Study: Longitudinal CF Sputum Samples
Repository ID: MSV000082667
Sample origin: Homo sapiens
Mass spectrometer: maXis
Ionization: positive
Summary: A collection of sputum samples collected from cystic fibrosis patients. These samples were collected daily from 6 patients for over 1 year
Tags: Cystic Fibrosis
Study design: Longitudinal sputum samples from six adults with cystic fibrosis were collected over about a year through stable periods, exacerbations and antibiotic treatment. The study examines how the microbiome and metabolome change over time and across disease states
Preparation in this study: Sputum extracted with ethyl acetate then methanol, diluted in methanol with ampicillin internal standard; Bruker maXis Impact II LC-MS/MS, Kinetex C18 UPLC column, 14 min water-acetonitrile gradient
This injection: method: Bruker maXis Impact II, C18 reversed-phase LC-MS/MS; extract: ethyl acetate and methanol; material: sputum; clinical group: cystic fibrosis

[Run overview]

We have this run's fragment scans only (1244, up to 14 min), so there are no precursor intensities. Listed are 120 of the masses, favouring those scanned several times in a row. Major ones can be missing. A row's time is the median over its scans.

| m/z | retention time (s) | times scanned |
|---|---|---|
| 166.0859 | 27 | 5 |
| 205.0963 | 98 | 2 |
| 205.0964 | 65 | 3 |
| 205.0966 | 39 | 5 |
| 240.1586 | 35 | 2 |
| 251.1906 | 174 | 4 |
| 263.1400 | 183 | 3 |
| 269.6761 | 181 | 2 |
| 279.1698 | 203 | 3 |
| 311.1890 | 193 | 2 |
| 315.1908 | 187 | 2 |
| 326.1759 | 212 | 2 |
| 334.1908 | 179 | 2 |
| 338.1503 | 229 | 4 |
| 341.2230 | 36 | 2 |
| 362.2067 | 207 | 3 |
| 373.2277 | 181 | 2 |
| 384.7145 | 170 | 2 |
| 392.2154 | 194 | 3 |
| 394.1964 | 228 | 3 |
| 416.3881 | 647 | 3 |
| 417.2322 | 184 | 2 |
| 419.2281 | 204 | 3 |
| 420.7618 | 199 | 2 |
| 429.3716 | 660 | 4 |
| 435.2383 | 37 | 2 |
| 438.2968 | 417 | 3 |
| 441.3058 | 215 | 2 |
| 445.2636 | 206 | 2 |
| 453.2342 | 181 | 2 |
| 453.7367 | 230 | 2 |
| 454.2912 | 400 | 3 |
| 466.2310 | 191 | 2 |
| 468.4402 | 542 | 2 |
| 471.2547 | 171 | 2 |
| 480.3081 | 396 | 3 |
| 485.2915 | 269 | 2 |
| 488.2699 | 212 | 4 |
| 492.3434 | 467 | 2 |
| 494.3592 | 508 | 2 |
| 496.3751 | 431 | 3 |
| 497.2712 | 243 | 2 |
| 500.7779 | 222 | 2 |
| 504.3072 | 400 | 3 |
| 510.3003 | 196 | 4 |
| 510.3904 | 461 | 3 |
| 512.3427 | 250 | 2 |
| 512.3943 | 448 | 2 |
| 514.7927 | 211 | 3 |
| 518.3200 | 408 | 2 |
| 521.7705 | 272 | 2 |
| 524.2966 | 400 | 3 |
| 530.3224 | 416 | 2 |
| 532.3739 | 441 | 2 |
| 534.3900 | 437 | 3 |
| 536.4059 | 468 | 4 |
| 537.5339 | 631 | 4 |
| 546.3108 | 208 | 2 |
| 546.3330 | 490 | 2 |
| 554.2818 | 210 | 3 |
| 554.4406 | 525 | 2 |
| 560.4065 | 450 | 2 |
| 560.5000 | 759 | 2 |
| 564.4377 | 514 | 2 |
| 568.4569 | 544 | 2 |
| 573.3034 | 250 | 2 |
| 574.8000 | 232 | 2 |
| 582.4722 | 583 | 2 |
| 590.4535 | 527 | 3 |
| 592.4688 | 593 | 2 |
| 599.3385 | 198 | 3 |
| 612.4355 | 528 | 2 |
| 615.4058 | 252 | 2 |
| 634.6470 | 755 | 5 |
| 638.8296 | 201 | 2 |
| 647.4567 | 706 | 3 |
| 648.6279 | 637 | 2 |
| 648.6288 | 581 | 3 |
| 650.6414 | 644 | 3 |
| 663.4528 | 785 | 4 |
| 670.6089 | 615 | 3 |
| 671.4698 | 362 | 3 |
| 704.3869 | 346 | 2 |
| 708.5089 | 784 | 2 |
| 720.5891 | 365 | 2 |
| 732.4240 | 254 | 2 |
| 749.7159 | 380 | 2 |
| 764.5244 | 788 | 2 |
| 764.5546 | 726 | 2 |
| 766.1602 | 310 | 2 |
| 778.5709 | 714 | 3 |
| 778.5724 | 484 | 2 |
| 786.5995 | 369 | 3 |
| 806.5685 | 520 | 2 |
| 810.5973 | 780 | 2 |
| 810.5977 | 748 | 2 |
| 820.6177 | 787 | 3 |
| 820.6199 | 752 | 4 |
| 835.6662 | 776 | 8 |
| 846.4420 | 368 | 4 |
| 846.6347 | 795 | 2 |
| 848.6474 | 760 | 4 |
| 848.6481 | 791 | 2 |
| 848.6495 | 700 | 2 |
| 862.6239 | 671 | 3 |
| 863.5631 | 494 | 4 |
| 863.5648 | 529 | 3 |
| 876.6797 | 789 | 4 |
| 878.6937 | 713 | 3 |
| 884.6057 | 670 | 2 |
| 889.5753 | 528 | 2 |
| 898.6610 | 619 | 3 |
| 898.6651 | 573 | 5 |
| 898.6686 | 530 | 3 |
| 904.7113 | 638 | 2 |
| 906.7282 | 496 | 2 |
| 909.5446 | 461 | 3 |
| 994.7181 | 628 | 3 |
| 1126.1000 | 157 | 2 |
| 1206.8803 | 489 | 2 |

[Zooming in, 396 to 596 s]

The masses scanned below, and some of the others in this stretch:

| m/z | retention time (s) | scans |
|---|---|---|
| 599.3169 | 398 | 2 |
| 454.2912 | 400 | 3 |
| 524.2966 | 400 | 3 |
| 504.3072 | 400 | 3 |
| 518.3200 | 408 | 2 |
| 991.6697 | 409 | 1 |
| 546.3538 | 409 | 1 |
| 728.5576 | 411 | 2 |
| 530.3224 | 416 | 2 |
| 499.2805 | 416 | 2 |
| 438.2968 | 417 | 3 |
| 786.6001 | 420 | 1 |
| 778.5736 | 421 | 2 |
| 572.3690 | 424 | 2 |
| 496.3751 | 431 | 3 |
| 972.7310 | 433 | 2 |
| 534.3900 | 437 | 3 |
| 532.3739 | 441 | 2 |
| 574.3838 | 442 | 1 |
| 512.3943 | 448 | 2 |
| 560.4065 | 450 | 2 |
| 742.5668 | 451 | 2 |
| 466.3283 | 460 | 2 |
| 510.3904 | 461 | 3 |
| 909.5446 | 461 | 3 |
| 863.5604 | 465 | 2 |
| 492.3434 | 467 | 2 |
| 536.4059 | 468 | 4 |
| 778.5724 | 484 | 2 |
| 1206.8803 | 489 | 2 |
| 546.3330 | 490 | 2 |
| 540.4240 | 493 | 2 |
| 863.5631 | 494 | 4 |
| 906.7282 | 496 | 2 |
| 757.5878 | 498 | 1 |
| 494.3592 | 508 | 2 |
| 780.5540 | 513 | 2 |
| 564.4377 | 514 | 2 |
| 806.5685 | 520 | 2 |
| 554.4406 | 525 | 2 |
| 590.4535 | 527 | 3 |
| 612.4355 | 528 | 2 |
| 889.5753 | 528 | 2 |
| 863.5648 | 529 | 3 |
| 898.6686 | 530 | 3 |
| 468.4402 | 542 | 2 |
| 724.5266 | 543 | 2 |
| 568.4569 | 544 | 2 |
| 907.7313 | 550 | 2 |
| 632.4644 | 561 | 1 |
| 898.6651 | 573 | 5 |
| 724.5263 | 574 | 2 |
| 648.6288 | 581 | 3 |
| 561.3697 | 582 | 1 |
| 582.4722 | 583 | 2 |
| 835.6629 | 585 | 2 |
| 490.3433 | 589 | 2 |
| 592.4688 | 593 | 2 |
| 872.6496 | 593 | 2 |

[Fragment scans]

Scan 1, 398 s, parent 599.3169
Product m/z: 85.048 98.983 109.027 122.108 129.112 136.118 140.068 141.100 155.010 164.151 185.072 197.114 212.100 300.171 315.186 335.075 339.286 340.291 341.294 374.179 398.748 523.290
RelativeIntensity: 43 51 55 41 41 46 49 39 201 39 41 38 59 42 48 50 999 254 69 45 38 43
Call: Ion formula probably C27H52O12P+. A better scan would help confirm this.

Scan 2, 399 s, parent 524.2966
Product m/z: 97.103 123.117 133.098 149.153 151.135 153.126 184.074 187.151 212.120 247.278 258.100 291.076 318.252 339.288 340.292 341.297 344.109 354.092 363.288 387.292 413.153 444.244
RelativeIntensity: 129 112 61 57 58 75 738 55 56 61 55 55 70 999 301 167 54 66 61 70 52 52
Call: Ion C24H47NO9P+, likely [M+H]+ of C24H46NO9P; structure open. Estimated probability 0.83. Class: Glycerophospholipids.
Peaks: 123.117 C9H15+; 184.074 C5H15NO4P+; 339.288 C21H39O3+ loss of C3H8NO6P; 344.109 C11H23NO9P+ loss of C13H24; 363.288 C23H39O3+

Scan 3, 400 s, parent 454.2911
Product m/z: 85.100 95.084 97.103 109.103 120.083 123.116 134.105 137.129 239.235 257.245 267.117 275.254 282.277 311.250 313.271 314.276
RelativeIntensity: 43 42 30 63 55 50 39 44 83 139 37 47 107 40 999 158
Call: LPE 16:0, C21H44NO7P, [M+H]+; lysophosphatidylethanolamine by its class-specific fragments.
Peaks: 85.100 C6H13+; 123.116 C9H15+

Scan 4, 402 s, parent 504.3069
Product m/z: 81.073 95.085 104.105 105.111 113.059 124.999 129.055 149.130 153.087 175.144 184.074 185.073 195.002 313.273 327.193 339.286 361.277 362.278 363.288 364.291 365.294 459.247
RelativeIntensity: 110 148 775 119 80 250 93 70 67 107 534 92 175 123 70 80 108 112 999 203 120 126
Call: Composition C25H47NO7P+; not identified further. Estimated probability 0.98. Class: Glycerophospholipids.
Peaks: 95.085 C7H11+; 113.059 C6H9O2+; 124.999 C2H6O4P+; 129.055 C6H9O3+; 313.273 C19H37O3+ loss of C6H10NO4P; 327.193 C14H32O6P+ loss of C11H15NO; 363.288 C23H39O3+ loss of C2H8NO4P

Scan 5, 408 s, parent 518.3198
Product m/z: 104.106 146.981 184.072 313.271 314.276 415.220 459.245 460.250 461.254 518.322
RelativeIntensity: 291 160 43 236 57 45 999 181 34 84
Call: Lipid LPC 16:0 (C24H50NO7P, [M+Na]+); chains and positions are not fixed. Estimated probability 0.96.
Peaks: 104.106 C5H14NO+; 146.981 C2H5NaO4P+; 415.220 C19H37NaO6P+ loss of C5H13NO; 459.245 C21H41NaO7P+ loss of C3H9N; 518.322 C24H50NNaO7P+ (precursor)

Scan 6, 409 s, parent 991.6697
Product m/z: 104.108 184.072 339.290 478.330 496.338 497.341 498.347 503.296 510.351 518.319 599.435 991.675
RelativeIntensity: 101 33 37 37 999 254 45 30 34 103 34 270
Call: Elutes with scan 5, and the two masses fit one molecule, C24H50NO7P, as [M+Na]+ there and [2M+H]+ here. The ion is then C48H101N2O14P2+.
Peaks: 496.338 C24H51NO7P+; 991.675 C48H101N2O14P2+ (precursor)

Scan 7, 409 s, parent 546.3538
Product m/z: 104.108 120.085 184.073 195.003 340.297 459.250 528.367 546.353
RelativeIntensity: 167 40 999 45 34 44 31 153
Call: Ion C28H53NO7P+, likely [M+H]+ of C28H52NO7P; structure open. Estimated probability 0.94. Class: Glycerophospholipids.
Peaks: 184.073 C5H15NO4P+; 459.250 C23H40O7P+ loss of C5H13N; 546.353 C28H53NO7P+ (precursor)

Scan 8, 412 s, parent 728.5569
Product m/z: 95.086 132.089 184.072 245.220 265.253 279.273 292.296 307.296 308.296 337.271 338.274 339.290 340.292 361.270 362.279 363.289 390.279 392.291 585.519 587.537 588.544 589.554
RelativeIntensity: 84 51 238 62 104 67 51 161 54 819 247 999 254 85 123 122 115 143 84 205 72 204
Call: Composition C41H79NO7P+; not identified further. Estimated probability 0.98. Class: Glycerophospholipids.
Peaks: 95.086 C7H11+; 184.072 C5H15NO4P+; 265.253 C18H33O+; 339.290 C21H39O3+; 363.289 C23H39O3+; 390.279 C27H36NO+; 392.291 C20H43NO4P+; 587.537 C39H71O3+ loss of C2H8NO4P; 589.554 C39H73O3+ loss of C2H6NO4P

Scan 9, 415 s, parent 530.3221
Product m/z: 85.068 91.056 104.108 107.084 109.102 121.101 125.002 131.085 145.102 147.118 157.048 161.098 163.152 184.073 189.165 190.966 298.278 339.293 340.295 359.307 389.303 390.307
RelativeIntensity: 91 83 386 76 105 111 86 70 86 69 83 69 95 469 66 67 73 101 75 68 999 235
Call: Composition C27H49NO7P+; not identified further. Estimated probability 0.99.
Peaks: 121.101 C9H13+; 131.085 C10H11+; 184.073 C5H15NO4P+; 389.303 C25H41O3+ loss of C2H8NO4P

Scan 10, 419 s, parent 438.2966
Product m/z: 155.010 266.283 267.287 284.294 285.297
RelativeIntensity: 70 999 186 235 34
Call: C21H44NO6P, seen as [M+H]+: LPE O-16:1. The chain is known only by its carbons and double bonds.
Peaks: 155.010 C3H8O5P+; 266.283 C18H36N+ loss of C3H9O6P; 284.294 C18H38NO+ loss of C3H7O5P

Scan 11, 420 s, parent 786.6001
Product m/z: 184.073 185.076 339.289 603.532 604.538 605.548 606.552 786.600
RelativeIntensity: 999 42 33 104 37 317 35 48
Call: [M+H]+ of PC 36:2, C44H84NO8P (rule-based lipid annotation).
Peaks: 184.073 C5H15NO4P+; 603.532 C39H71O4+ loss of C5H14NO4P; 605.548 C39H73O4+ loss of C5H12NO4P; 786.600 C44H85NO8P+ (precursor)

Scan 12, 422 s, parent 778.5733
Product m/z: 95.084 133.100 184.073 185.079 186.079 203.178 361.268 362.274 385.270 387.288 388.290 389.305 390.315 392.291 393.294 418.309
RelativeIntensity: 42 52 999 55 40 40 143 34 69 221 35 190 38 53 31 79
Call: Composition C45H81NO7P+; not identified further. Estimated probability 0.96. Class: Glycerophospholipids.
Peaks: 184.073 C5H15NO4P+; 385.270 C18H42O6P+; 387.288 C25H39O3+; 389.305 C25H41O3+; 392.291 C20H43NO4P+; 418.309 C29H40NO+

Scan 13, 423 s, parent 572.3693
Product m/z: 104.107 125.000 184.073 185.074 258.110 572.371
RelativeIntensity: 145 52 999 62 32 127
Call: LPC 22:4, C30H54NO7P, [M+H]+; lysophosphatidylcholine by its class-specific fragments.
Peaks: 104.107 C5H14NO+; 125.000 C2H6O4P+; 184.073 C5H15NO4P+; 572.371 C30H55NO7P+ (precursor)

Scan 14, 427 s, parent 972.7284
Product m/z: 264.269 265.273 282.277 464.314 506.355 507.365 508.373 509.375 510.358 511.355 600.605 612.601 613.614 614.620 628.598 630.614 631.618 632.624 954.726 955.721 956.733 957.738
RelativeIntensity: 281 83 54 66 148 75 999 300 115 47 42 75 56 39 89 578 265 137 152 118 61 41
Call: Lipid Hex2Cer 42:2;O2 (C54H101NO13, [M+H]+); chains and positions are not fixed. Estimated probability 0.92.
Peaks: 264.269 C18H34N+; 464.314 C30H42NO3+; 506.355 C37H46O+•; 507.365 C30H51O6+; 508.373 C30H52O6+•; 510.358 C32H48NO4+; 511.355 C36H47O2+; 600.605 C41H78NO+; 630.614 C42H80NO2+; 954.726 C54H100NO12+ loss of H2O

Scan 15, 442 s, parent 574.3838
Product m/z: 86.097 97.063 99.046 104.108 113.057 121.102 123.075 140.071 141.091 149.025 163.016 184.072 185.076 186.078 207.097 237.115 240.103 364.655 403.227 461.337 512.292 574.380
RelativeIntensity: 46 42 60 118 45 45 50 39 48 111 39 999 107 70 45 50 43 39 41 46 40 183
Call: Lipid: LPC 22:3 (C30H56NO7P, [M+H]+).
Peaks: 86.097 C5H12N+; 141.091 C8H13O2+; 184.072 C5H15NO4P+; 461.337 C25H50O5P+ loss of C5H7NO2; 574.380 C30H57NO7P+ (precursor)

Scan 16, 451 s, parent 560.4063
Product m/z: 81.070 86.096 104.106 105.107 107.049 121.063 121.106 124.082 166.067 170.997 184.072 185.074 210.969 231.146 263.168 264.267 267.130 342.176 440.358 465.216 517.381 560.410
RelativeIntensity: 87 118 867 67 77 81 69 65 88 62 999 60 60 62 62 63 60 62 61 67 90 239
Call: Ion formula probably C30H59NO6P+. Estimated probability 0.81. Class: Glycerophospholipids.
Peaks: 81.070 C6H9+; 86.096 C5H12N+; 104.106 C5H14NO+; 107.049 C7H7O+; 184.072 C5H15NO4P+; 264.267 C18H34N+; 560.410 C30H59NO6P+ (precursor)

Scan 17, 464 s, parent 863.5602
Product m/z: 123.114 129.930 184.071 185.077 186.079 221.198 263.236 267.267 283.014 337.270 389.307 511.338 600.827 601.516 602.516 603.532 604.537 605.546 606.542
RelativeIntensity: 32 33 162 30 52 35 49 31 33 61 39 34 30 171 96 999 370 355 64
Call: Ion C45H84O13P+, likely [M+H]+ of C45H83O13P; structure open. Estimated probability 0.91.
Peaks: 263.236 C18H31O+; 601.516 C39H69O4+; 603.532 C39H71O4+; 605.546 C39H73O4+

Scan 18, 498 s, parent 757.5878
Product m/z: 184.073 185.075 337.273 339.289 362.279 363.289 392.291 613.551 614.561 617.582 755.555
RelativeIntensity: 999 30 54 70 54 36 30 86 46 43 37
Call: A weak lead: SM 37:3;O3, C42H81N2O7P, [M+H]+. Estimated probability 0.63.
Peaks: 184.073 C5H15NO4P+; 337.273 C21H37O3+; 339.289 C21H39O3+; 614.561 C37H77NO3P+ loss of C5H5NO4

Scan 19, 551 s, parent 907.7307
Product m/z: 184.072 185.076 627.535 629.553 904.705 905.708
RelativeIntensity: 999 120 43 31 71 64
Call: Probably PC O-46:5, C54H100NO7P, as [M+H]+. What was isolated is the M+1 isotope of that ion. Estimated probability 0.84.

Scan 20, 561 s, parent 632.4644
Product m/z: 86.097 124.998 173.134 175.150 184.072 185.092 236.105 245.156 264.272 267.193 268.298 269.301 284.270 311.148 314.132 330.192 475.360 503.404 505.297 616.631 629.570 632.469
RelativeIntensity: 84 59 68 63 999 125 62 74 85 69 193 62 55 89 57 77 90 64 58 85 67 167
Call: Ion C34H67NO7P+, likely [M+H]+ of C34H66NO7P; structure open. Estimated probability 1.00.
Peaks: 86.097 C5H12N+; 184.072 C5H15NO4P+; 236.105 C9H19NO4P+; 632.469 C34H67NO7P+ (precursor)

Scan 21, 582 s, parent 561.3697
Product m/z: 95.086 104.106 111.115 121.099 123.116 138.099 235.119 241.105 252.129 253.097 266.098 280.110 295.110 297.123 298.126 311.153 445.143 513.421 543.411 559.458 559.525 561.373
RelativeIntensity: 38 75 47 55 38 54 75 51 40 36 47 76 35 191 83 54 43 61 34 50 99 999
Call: By mass alone: 123.116 C9H15+, 104.106 C5H14NO+, 95.086 C7H11+.

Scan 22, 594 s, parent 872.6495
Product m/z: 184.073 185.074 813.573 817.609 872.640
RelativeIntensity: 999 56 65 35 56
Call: Composition C50H92NNaO7P+; not identified further. Estimated probability 0.90. Class: Glycerophospholipids. This ion alone may not settle the call.
Peaks: 813.573 C47H83NaO7P+ loss of C3H9N; 872.640 C50H92NNaO7P+ (precursor)

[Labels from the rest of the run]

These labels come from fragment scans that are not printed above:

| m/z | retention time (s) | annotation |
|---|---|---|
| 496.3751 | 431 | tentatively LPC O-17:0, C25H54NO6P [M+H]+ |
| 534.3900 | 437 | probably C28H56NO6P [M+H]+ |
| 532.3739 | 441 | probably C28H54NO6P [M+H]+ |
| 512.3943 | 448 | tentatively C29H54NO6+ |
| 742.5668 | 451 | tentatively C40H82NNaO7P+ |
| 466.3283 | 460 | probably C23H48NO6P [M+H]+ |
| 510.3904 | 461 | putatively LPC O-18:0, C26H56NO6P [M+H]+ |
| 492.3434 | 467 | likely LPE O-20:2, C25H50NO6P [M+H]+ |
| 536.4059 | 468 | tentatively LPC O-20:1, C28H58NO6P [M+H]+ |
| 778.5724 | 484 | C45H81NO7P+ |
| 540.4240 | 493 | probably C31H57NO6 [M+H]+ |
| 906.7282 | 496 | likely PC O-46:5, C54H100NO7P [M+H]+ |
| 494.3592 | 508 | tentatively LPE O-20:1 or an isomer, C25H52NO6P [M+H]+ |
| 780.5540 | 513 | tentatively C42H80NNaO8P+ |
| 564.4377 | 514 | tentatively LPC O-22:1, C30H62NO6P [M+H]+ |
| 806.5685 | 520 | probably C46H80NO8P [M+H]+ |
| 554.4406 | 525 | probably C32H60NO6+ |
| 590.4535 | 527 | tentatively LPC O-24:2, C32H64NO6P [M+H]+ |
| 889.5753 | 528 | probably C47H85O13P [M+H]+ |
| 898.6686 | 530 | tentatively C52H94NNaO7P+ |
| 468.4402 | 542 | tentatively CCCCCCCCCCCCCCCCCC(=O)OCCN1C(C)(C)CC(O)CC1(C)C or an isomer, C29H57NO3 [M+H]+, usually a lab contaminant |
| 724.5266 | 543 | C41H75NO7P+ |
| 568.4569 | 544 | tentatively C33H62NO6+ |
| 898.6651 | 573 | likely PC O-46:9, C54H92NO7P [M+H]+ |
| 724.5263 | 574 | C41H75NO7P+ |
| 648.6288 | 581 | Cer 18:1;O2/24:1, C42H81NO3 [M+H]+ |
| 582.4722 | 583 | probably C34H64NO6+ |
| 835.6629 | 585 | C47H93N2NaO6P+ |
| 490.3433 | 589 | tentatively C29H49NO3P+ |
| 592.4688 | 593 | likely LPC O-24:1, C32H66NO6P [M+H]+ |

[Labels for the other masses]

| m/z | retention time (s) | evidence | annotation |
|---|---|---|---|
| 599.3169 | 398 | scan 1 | tentatively C27H52O12P+ |
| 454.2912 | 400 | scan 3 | LPE 16:0, C21H44NO7P [M+H]+ |
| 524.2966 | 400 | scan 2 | probably C24H46NO9P [M+H]+ |
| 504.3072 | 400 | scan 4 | C25H47NO7P+ |
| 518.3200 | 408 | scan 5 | LPC 16:0, C24H50NO7P [M+Na]+ |
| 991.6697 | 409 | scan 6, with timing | probably [2M+H]+ of the molecule that gives 518.3200 (LPC 16:0) |
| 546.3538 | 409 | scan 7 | probably C28H52NO7P [M+H]+ |
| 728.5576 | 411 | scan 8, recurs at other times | C41H79NO7P+ (perhaps background, or a peak's tail) |
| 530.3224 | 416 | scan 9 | C27H49NO7P+ |
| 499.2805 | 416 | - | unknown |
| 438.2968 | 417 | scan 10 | putatively LPE O-16:1, C21H44NO6P [M+H]+ |
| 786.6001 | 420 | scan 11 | PC 36:2, C44H84NO8P [M+H]+ |
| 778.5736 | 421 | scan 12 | C45H81NO7P+ |
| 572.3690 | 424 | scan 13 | LPC 22:4, C30H54NO7P [M+H]+ |
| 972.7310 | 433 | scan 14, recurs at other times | Hex2Cer 42:2;O2, C54H101NO13 [M+H]+ (perhaps background, or a peak's tail) |
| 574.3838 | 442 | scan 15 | LPC 22:3, C30H56NO7P [M+H]+ |
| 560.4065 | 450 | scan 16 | tentatively C30H59NO6P+ |
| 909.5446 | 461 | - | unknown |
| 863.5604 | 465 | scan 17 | probably C45H83O13P [M+H]+ |
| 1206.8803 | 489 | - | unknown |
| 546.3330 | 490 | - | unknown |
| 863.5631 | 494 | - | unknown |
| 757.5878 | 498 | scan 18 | tentatively SM 37:3;O3, C42H81N2O7P [M+H]+ |
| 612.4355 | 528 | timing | probably [M+Na]+ of the molecule that gives 590.4535 (tentatively LPC O-24:2) |
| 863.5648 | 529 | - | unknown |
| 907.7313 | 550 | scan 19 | perhaps an isotope peak of C54H101NO7P+ |
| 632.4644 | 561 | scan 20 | probably C34H66NO7P [M+H]+ |
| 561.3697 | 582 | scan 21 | unknown |
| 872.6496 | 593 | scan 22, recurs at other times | probably C50H92NNaO7P+ (perhaps background, or a peak's tail) |

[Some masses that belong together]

- At 408 s, 2 masses probably come from one molecule, LPC 16:0 (C24H50NO7P): 518.3200 [M+Na]+ and 991.6697 [2M+H]+.
- At 527 s, 2 masses probably come from one molecule, tentatively LPC O-24:2 (C32H64NO6P): 590.4535 [M+H]+ and 612.4355 [M+Na]+.